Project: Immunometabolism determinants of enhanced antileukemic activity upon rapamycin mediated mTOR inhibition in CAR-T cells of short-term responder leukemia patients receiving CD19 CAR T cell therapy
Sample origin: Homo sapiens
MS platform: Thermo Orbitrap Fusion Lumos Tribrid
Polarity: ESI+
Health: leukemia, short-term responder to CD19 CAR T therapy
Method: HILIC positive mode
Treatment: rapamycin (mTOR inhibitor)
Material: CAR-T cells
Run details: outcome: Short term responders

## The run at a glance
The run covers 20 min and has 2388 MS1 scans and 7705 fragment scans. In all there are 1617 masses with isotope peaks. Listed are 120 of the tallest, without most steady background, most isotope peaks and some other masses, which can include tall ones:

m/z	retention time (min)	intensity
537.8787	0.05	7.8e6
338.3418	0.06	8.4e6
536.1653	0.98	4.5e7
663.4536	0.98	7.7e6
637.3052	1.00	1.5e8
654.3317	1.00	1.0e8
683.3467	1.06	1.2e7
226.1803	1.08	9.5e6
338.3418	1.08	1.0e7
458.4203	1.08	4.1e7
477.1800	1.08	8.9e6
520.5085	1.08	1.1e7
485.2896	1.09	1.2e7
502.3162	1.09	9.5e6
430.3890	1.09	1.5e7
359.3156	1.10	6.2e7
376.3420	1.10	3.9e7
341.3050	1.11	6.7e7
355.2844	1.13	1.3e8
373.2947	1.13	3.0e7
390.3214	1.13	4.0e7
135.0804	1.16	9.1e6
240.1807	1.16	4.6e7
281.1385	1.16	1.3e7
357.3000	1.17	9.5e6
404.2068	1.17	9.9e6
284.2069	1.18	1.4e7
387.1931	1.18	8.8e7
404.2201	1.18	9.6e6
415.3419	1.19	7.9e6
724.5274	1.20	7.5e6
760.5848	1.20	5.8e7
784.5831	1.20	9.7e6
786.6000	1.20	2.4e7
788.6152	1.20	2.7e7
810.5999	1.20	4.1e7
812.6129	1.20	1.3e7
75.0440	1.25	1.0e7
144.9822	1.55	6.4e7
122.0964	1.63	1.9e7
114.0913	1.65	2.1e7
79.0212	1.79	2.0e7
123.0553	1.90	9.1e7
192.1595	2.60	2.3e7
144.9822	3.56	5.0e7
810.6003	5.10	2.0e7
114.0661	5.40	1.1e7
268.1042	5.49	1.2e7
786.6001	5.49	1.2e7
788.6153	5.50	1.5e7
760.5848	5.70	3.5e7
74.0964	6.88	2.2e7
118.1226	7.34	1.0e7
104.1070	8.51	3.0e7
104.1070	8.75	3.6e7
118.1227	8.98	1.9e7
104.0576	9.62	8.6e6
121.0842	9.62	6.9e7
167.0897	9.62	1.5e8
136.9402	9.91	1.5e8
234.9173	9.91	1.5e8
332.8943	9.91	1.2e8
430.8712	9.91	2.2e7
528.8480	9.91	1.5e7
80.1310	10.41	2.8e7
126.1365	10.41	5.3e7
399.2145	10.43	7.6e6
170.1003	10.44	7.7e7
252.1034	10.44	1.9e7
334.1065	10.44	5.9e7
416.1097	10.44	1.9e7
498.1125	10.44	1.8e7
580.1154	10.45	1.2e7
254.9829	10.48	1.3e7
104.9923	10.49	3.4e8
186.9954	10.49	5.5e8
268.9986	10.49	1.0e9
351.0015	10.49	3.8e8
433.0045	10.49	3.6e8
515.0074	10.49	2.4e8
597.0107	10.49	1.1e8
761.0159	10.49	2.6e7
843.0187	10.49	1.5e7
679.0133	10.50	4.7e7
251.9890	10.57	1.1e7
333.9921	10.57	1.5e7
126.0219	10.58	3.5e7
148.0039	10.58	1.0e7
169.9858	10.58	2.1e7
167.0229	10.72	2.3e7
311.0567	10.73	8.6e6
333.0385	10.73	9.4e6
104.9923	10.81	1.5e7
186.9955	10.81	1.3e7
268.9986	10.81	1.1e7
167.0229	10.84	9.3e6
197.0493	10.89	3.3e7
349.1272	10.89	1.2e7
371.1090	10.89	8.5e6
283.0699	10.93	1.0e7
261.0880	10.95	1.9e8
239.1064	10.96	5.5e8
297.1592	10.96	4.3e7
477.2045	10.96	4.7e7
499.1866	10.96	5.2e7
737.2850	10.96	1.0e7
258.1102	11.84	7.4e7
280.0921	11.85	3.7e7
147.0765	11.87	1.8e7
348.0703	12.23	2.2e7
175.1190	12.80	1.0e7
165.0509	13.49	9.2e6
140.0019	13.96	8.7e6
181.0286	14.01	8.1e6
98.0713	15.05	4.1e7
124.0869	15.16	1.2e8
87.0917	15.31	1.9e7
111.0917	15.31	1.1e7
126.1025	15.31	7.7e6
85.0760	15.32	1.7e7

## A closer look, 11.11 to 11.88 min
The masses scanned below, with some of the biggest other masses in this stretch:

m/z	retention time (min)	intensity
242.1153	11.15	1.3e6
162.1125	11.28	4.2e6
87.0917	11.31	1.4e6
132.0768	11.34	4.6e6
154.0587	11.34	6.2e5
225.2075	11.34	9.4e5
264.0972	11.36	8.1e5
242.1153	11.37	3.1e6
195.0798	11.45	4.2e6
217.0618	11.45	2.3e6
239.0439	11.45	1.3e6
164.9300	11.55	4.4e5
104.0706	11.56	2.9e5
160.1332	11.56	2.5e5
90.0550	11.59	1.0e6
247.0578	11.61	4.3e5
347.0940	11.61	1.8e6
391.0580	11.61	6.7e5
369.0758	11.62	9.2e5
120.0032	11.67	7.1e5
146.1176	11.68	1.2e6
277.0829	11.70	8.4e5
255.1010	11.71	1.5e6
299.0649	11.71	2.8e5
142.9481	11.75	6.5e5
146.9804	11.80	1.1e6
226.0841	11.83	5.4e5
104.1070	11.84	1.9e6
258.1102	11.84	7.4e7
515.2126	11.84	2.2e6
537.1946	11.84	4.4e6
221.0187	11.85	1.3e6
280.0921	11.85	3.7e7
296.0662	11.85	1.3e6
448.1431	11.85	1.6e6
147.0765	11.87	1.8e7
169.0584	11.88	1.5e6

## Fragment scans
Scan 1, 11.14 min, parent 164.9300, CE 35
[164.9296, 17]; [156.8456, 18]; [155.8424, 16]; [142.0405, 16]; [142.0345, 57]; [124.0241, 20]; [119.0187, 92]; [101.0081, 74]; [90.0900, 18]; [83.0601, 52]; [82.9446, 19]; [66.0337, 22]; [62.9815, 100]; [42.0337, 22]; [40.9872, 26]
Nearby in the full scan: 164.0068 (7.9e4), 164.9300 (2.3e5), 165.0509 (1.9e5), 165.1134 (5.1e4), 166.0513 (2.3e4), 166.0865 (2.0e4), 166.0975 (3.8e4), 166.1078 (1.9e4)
No formula scored well. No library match. The spectrum may be mixed.

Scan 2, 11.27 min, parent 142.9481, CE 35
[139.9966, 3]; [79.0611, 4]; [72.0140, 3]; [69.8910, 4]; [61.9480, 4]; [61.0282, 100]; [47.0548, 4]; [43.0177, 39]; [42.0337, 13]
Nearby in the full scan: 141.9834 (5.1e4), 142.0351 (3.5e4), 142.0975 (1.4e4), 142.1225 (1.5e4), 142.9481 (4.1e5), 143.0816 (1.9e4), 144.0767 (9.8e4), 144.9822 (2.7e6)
No formula scored well. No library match.

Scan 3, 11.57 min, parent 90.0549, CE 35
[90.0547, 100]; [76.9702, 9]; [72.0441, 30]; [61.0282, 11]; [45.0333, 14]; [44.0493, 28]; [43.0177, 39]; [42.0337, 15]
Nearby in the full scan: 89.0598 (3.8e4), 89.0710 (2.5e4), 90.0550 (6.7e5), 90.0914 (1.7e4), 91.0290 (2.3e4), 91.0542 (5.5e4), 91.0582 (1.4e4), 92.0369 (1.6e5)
[M+H]+ of C3H7NO2; a weak lead is beta-Alanine, NCCC(=O)O or something close to it.
Candidates for C3H7NO2 [M+H]+, with the chance of each: 48% beta-Alanine, NCCC(=O)O; 3% 1,3-oxazolidin-4-ol, OC1COCN1; 49% other
Peak formulas, by exact mass: 42.0337 = C2H4N+ (CH4O2 lost); 43.0177 = C2H3O+ (CH5NO lost); 44.0493 = C2H6N+ (CH2O2 lost); 45.0333 = C2H5O+ (CH3NO lost); 61.0282 = C2H5O2+ (CH3N lost); 72.0441 = C3H6NO+ (H2O lost); 90.0547 = precursor

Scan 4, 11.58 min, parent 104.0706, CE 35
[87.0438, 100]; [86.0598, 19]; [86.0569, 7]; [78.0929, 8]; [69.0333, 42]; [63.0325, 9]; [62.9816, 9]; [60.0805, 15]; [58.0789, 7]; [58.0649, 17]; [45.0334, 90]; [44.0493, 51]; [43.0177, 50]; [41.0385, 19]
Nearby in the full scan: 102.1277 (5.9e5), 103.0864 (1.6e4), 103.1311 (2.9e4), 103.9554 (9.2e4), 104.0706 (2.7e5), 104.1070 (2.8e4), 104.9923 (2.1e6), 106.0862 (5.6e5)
Formula C4H9NO2, ion [M+H]+. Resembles gamma-Aminobutyric acid (C(N)CCC(=O)O) but not peak for peak; possibly an isomer. Belongs to Carboxylic acids and derivatives.
Peak formulas, by exact mass: 41.0385 = C3H5+ (CH5NO2 lost); 43.0177 = C2H3O+ (C2H7NO lost); 45.0334 = C2H5O+ (C2H5NO lost); 69.0333 = C4H5O+ (H2O + NH3 lost); 86.0598 = C4H8NO+ (H2O lost); 87.0438 = C4H7O2+ (NH3 lost)

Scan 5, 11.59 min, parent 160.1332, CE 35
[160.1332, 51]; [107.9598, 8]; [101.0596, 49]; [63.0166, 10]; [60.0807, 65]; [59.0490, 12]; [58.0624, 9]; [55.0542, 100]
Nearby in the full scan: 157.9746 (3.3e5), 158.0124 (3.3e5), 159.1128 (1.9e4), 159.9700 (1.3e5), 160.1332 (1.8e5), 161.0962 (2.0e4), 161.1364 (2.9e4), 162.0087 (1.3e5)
The ion is C8H18NO2+.
Peak formulas, by exact mass: 55.0542 = C4H7+ (C4H11NO2 lost); 59.0490 = C3H7O+ (C5H11NO lost); 60.0807 = C3H10N+ (C5H8O2 lost); 101.0596 = C5H9O2+ (C3H9N lost); 160.1332 = precursor

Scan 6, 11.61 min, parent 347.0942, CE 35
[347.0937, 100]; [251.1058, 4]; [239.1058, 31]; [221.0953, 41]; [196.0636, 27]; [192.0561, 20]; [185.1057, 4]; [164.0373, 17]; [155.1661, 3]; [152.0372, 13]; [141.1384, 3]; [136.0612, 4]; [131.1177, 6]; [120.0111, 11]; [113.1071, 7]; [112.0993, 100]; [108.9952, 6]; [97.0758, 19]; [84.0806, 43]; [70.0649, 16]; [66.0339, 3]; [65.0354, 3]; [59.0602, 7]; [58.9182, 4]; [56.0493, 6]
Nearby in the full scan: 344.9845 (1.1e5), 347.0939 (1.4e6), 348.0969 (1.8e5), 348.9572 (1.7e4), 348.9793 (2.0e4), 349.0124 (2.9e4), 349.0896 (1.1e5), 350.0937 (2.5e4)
Likely formula C10H22N2O7S2 ([M+H]+, ion C10H23N2O7S2+). Class: Diazinanes.
Candidates for C10H22N2O7S2 [M+H]+, with the chance of each: 21% O=S(=O)(O)CCOCCN1CCN(CCS(=O)(=O)O)CC1 (in silico); 5% O=S(=O)(O)CCOS(=O)(=O)CCN1CCN(CCO)CC1; 74% other
Peak formulas, by exact mass: 56.0493 = C3H6N+; 59.0602 = C2H7N2+; 70.0649 = C4H8N+; 84.0806 = C5H10N+; 97.0758 = C5H9N2+; 108.9952 = C2H5O3S+; 113.1071 = C6H13N2+; 120.0111 = C3H6NO2S+; 131.1177 = C6H15N2O+; 152.0372 = C4H10NO3S+ (C6H13NO4S lost); 164.0373 = C5H10NO3S+ (C5H13NO4S lost); 196.0636 = C6H14NO4S+ (C4H9NO3S lost); 221.0953 = C8H17N2O3S+ (C2H6O4S lost); 239.1058 = C8H19N2O4S+ (C2H4O3S lost); 347.0937 = precursor

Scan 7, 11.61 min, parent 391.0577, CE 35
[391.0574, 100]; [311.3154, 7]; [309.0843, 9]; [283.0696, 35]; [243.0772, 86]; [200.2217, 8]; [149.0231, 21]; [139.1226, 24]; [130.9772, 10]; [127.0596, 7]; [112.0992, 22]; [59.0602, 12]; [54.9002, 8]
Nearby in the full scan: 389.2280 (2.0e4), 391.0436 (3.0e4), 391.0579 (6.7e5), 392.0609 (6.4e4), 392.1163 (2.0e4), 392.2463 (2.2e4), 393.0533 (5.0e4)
Appears at about the same time as scan 6, and together they fit one molecule, C10H22N2O7S2, as [M+H]+ there and [M+2Na-H]+ here. Going by this scan only: Fragments with one fitting formula: 139.1226 C8H15N2+, 59.0602 C2H7N2+. No formula scored well. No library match.

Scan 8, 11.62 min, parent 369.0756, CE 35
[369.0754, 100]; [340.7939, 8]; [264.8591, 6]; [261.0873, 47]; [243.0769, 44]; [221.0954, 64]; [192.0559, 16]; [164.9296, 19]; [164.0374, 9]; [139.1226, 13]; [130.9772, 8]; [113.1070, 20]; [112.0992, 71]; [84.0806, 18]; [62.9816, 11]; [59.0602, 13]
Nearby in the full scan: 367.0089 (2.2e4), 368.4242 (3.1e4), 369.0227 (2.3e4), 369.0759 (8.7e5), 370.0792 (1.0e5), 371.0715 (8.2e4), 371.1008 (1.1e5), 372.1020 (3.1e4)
Elutes with scan 6, and the two masses fit one molecule, C10H22N2O7S2, as [M+H]+ there and [M+Na]+ here. That would make the ion C10H22N2NaO7S2+.
Candidates for C10H22N2O7S2 [M+Na]+, with the chance of each: 18% O=S(=O)(O)CCOCCN1CCN(CCS(=O)(=O)O)CC1 (in silico); 3% O=S(=O)(O)CCN1CCN(CCOS(=O)(=O)CCO)CC1 (in silico); 79% other
Peak formulas, by exact mass: 59.0602 = C2H7N2+; 84.0806 = C5H10N+; 113.1070 = C6H13N2+; 130.9772 = C2H4NaO3S+; 139.1226 = C8H15N2+; 164.0374 = C5H10NO3S+; 221.0954 = C8H17N2O3S+ (C2H5NaO4S lost); 243.0769 = C8H16N2NaO3S+ (C2H6O4S lost); 261.0873 = C8H18N2NaO4S+ (C2H4O3S lost); 369.0754 = precursor

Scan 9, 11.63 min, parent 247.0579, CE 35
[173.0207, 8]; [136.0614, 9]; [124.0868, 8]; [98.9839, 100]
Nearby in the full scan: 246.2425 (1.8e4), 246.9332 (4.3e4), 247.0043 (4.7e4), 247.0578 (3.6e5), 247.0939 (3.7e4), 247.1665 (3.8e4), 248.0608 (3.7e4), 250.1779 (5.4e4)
[M+H]+ of C6H15O8P, probably glycero-3-phospho-(1'-glycerol), O=P(O)(OCC(O)CO)OCC(O)CO.
Candidates for C6H15O8P [M+H]+, with the chance of each: 70% glycero-3-phospho-(1'-glycerol), O=P(O)(OCC(O)CO)OCC(O)CO; 4% O=P(O)(OCC(O)CO)OC(CO)CO; 26% other
Peak formulas, by exact mass: 98.9839 = H4O4P+ (C6H12O4 lost); 173.0207 = C3H10O6P+ (C3H6O2 lost)

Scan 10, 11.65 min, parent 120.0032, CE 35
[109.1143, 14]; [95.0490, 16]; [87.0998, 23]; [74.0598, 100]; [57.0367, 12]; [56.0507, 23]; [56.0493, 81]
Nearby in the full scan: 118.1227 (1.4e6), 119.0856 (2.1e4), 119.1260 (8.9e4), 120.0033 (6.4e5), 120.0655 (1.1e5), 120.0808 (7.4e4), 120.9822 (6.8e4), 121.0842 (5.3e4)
No formula scored well. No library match.

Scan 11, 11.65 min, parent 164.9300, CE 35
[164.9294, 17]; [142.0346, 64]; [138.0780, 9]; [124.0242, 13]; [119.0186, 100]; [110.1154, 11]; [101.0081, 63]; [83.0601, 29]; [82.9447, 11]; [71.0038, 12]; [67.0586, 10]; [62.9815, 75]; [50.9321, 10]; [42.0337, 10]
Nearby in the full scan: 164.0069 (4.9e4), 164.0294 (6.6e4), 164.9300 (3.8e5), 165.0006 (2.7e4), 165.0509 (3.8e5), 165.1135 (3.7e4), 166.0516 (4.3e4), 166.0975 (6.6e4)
No formula scored well. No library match. The spectrum may be mixed.

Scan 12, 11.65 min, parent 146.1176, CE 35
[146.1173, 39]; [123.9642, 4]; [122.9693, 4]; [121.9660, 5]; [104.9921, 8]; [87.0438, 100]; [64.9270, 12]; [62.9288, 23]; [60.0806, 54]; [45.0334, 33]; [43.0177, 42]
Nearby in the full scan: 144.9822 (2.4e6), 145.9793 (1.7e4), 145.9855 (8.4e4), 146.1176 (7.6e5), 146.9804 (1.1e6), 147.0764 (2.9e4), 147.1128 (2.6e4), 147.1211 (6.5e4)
Likely formula C7H16NO2 ([M]+, ion C7H16NO2+).
Candidates for C7H16NO2 [M]+, with the chance of each: 46% Acetylcholine, CC(=O)OCC[N+](C)(C)C; 12% 1-acetyloxyethyl(trimethyl)azanium, CC(=O)OC(C)[N+](C)(C)C; 10% Deoxycarnitine, C[N+](C)(C)CCCC(=O)O; 6% 2-formyloxypropyl(trimethyl)azanium, CC(C[N+](C)(C)C)OC=O; 26% other
Peak formulas, by exact mass: 43.0177 = C2H3O+ (C5H13NO lost); 45.0334 = C2H5O+ (C5H11NO lost); 60.0806 = C3H10N+ (C4H6O2 lost); 87.0438 = C4H7O2+ (C3H9N lost); 146.1173 = precursor

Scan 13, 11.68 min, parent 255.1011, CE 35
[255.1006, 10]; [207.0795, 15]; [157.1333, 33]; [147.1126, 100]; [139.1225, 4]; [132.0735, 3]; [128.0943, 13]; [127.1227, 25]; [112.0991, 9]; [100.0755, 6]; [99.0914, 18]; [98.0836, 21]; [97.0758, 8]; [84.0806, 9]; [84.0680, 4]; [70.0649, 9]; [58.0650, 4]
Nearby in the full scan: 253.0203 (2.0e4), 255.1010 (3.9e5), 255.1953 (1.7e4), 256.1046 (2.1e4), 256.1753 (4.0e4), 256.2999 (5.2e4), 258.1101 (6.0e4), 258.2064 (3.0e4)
Best ion formula, uncertain: C8H19N2O5S+.
Candidates for C8H18N2O5S [M+H]+, with the chance of each: 16% O=S(=O)(O)CC[N+]1([O-])CCN(CCO)CC1 (in silico); 84% other
Peak formulas, by exact mass: 70.0649 = C4H8N+ (C4H11NO5S lost); 84.0806 = C5H10N+ (C3H9NO5S lost); 97.0758 = C5H9N2+; 99.0914 = C5H11N2+ (C3H8O5S lost); 100.0755 = C5H10NO+ (C3H9NO4S lost); 127.1227 = C7H15N2+ (CH4O5S lost); 147.1126 = C6H15N2O2+ (C2H4O3S lost); 157.1333 = C8H17N2O+ (H2O4S lost); 207.0795 = C7H15N2O3S+ (CH4O2 lost); 255.1006 = precursor

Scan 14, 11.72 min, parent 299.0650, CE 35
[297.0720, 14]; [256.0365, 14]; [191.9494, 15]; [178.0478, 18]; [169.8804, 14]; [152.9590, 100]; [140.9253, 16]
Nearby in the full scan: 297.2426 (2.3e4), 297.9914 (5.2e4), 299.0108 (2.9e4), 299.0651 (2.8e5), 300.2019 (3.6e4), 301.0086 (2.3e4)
Comes out with scan 13, and together they fit one molecule, C8H18N2O5S, as [M+H]+ there and [M+2Na-H]+ here. Without that clue: Likely inorganic or metal-containing ion.

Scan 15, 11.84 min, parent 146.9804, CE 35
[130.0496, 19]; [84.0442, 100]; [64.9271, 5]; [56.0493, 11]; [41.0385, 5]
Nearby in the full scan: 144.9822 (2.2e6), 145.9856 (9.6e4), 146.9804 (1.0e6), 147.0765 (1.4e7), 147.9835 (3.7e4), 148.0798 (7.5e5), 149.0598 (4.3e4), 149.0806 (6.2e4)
Likely inorganic or metal-containing ion. This scan alone may not settle the call. The spectrum may be mixed.

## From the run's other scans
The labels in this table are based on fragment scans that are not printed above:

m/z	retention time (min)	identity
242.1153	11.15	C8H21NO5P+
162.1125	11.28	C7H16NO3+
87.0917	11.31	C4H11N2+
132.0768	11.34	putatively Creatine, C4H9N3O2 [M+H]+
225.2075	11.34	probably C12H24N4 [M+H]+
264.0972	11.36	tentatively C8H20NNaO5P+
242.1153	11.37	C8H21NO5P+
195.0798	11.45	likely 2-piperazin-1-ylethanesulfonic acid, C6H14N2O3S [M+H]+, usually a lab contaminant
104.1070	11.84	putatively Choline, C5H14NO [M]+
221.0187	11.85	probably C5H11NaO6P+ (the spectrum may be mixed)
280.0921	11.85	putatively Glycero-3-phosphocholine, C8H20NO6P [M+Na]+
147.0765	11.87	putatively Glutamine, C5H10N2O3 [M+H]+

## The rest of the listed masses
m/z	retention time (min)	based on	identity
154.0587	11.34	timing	probably [M+Na]+ of the molecule that gives 132.0768 (putatively Creatine)
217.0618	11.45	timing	probably [M+Na]+ of the molecule that gives 195.0798 (likely 2-piperazin-1-ylethanesulfonic acid), usually a lab contaminant
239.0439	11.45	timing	probably [M+2Na-H]+ of the molecule that gives 195.0798 (likely 2-piperazin-1-ylethanesulfonic acid), usually a lab contaminant
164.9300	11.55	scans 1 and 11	unknown
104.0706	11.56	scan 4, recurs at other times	tentatively gamma-Aminobutyric acid or an isomer, C4H9NO2 [M+H]+ (perhaps background, or a peak's tail)
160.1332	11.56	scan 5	C8H18NO2+
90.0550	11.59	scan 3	tentatively beta-Alanine or an isomer, C3H7NO2 [M+H]+
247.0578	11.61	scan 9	likely glycero-3-phospho-(1'-glycerol), C6H15O8P [M+H]+
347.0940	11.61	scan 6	probably C10H22N2O7S2 [M+H]+
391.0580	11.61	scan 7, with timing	probably [M+2Na-H]+ of the molecule that gives 347.0940 (C10H22N2O7S2)
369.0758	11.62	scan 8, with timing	probably [M+Na]+ of the molecule that gives 347.0940 (C10H22N2O7S2)
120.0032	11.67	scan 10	unknown
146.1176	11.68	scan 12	probably C7H16NO2 [M]+
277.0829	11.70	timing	probably [M+Na]+ of the molecule that gives 255.1010 (tentatively C8H18N2O5S)
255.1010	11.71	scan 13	tentatively C8H19N2O5S+, which with 277.0829 and 299.0649 fits [M+H]+ of C8H18N2O5S
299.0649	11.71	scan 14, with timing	probably [M+2Na-H]+ of the molecule that gives 255.1010 (tentatively C8H18N2O5S)
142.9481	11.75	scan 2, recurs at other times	unknown (perhaps background, or a peak's tail)
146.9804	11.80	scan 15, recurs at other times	probably an inorganic or metal-containing ion (perhaps background, or a peak's tail)
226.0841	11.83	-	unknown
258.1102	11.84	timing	probably [M+H]+ of the molecule that gives 280.0921 (putatively Glycero-3-phosphocholine)
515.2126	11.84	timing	probably [2M+H]+ of the molecule that gives 280.0921 (putatively Glycero-3-phosphocholine)
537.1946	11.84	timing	probably [2M+Na]+ of the molecule that gives 280.0921 (putatively Glycero-3-phosphocholine)
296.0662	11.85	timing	probably [M+K]+ of the molecule that gives 280.0921 (putatively Glycero-3-phosphocholine)
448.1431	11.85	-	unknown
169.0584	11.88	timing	probably [M+Na]+ of the molecule that gives 147.0765 (putatively Glutamine)

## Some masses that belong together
- At 11.34 min, 2 masses probably come from one molecule, putatively Creatine (C4H9N3O2): 132.0768 [M+H]+ and 154.0587 [M+Na]+.
- At 11.45 min, 3 masses probably come from one molecule, likely 2-piperazin-1-ylethanesulfonic acid (C6H14N2O3S), usually a lab contaminant: 195.0798 [M+H]+, 217.0618 [M+Na]+ and 239.0439 [M+2Na-H]+.
- At 11.61 min, 3 masses probably come from one molecule, C10H22N2O7S2: 347.0940 [M+H]+, 369.0758 [M+Na]+ and 391.0580 [M+2Na-H]+.
- At 11.71 min, 3 masses probably come from one molecule, C8H18N2O5S: 255.1010 [M+H]+, 277.0829 [M+Na]+ and 299.0649 [M+2Na-H]+.
- At 11.85 min, 5 masses probably come from one molecule, putatively Glycero-3-phosphocholine (C8H20NO6P): 280.0921 [M+Na]+, 258.1102 [M+H]+, 296.0662 [M+K]+, 515.2126 [2M+H]+ and 537.1946 [2M+Na]+.
- At 11.87 min, 2 masses probably come from one molecule, putatively Glutamine (C5H10N2O3): 147.0765 [M+H]+ and 169.0584 [M+Na]+.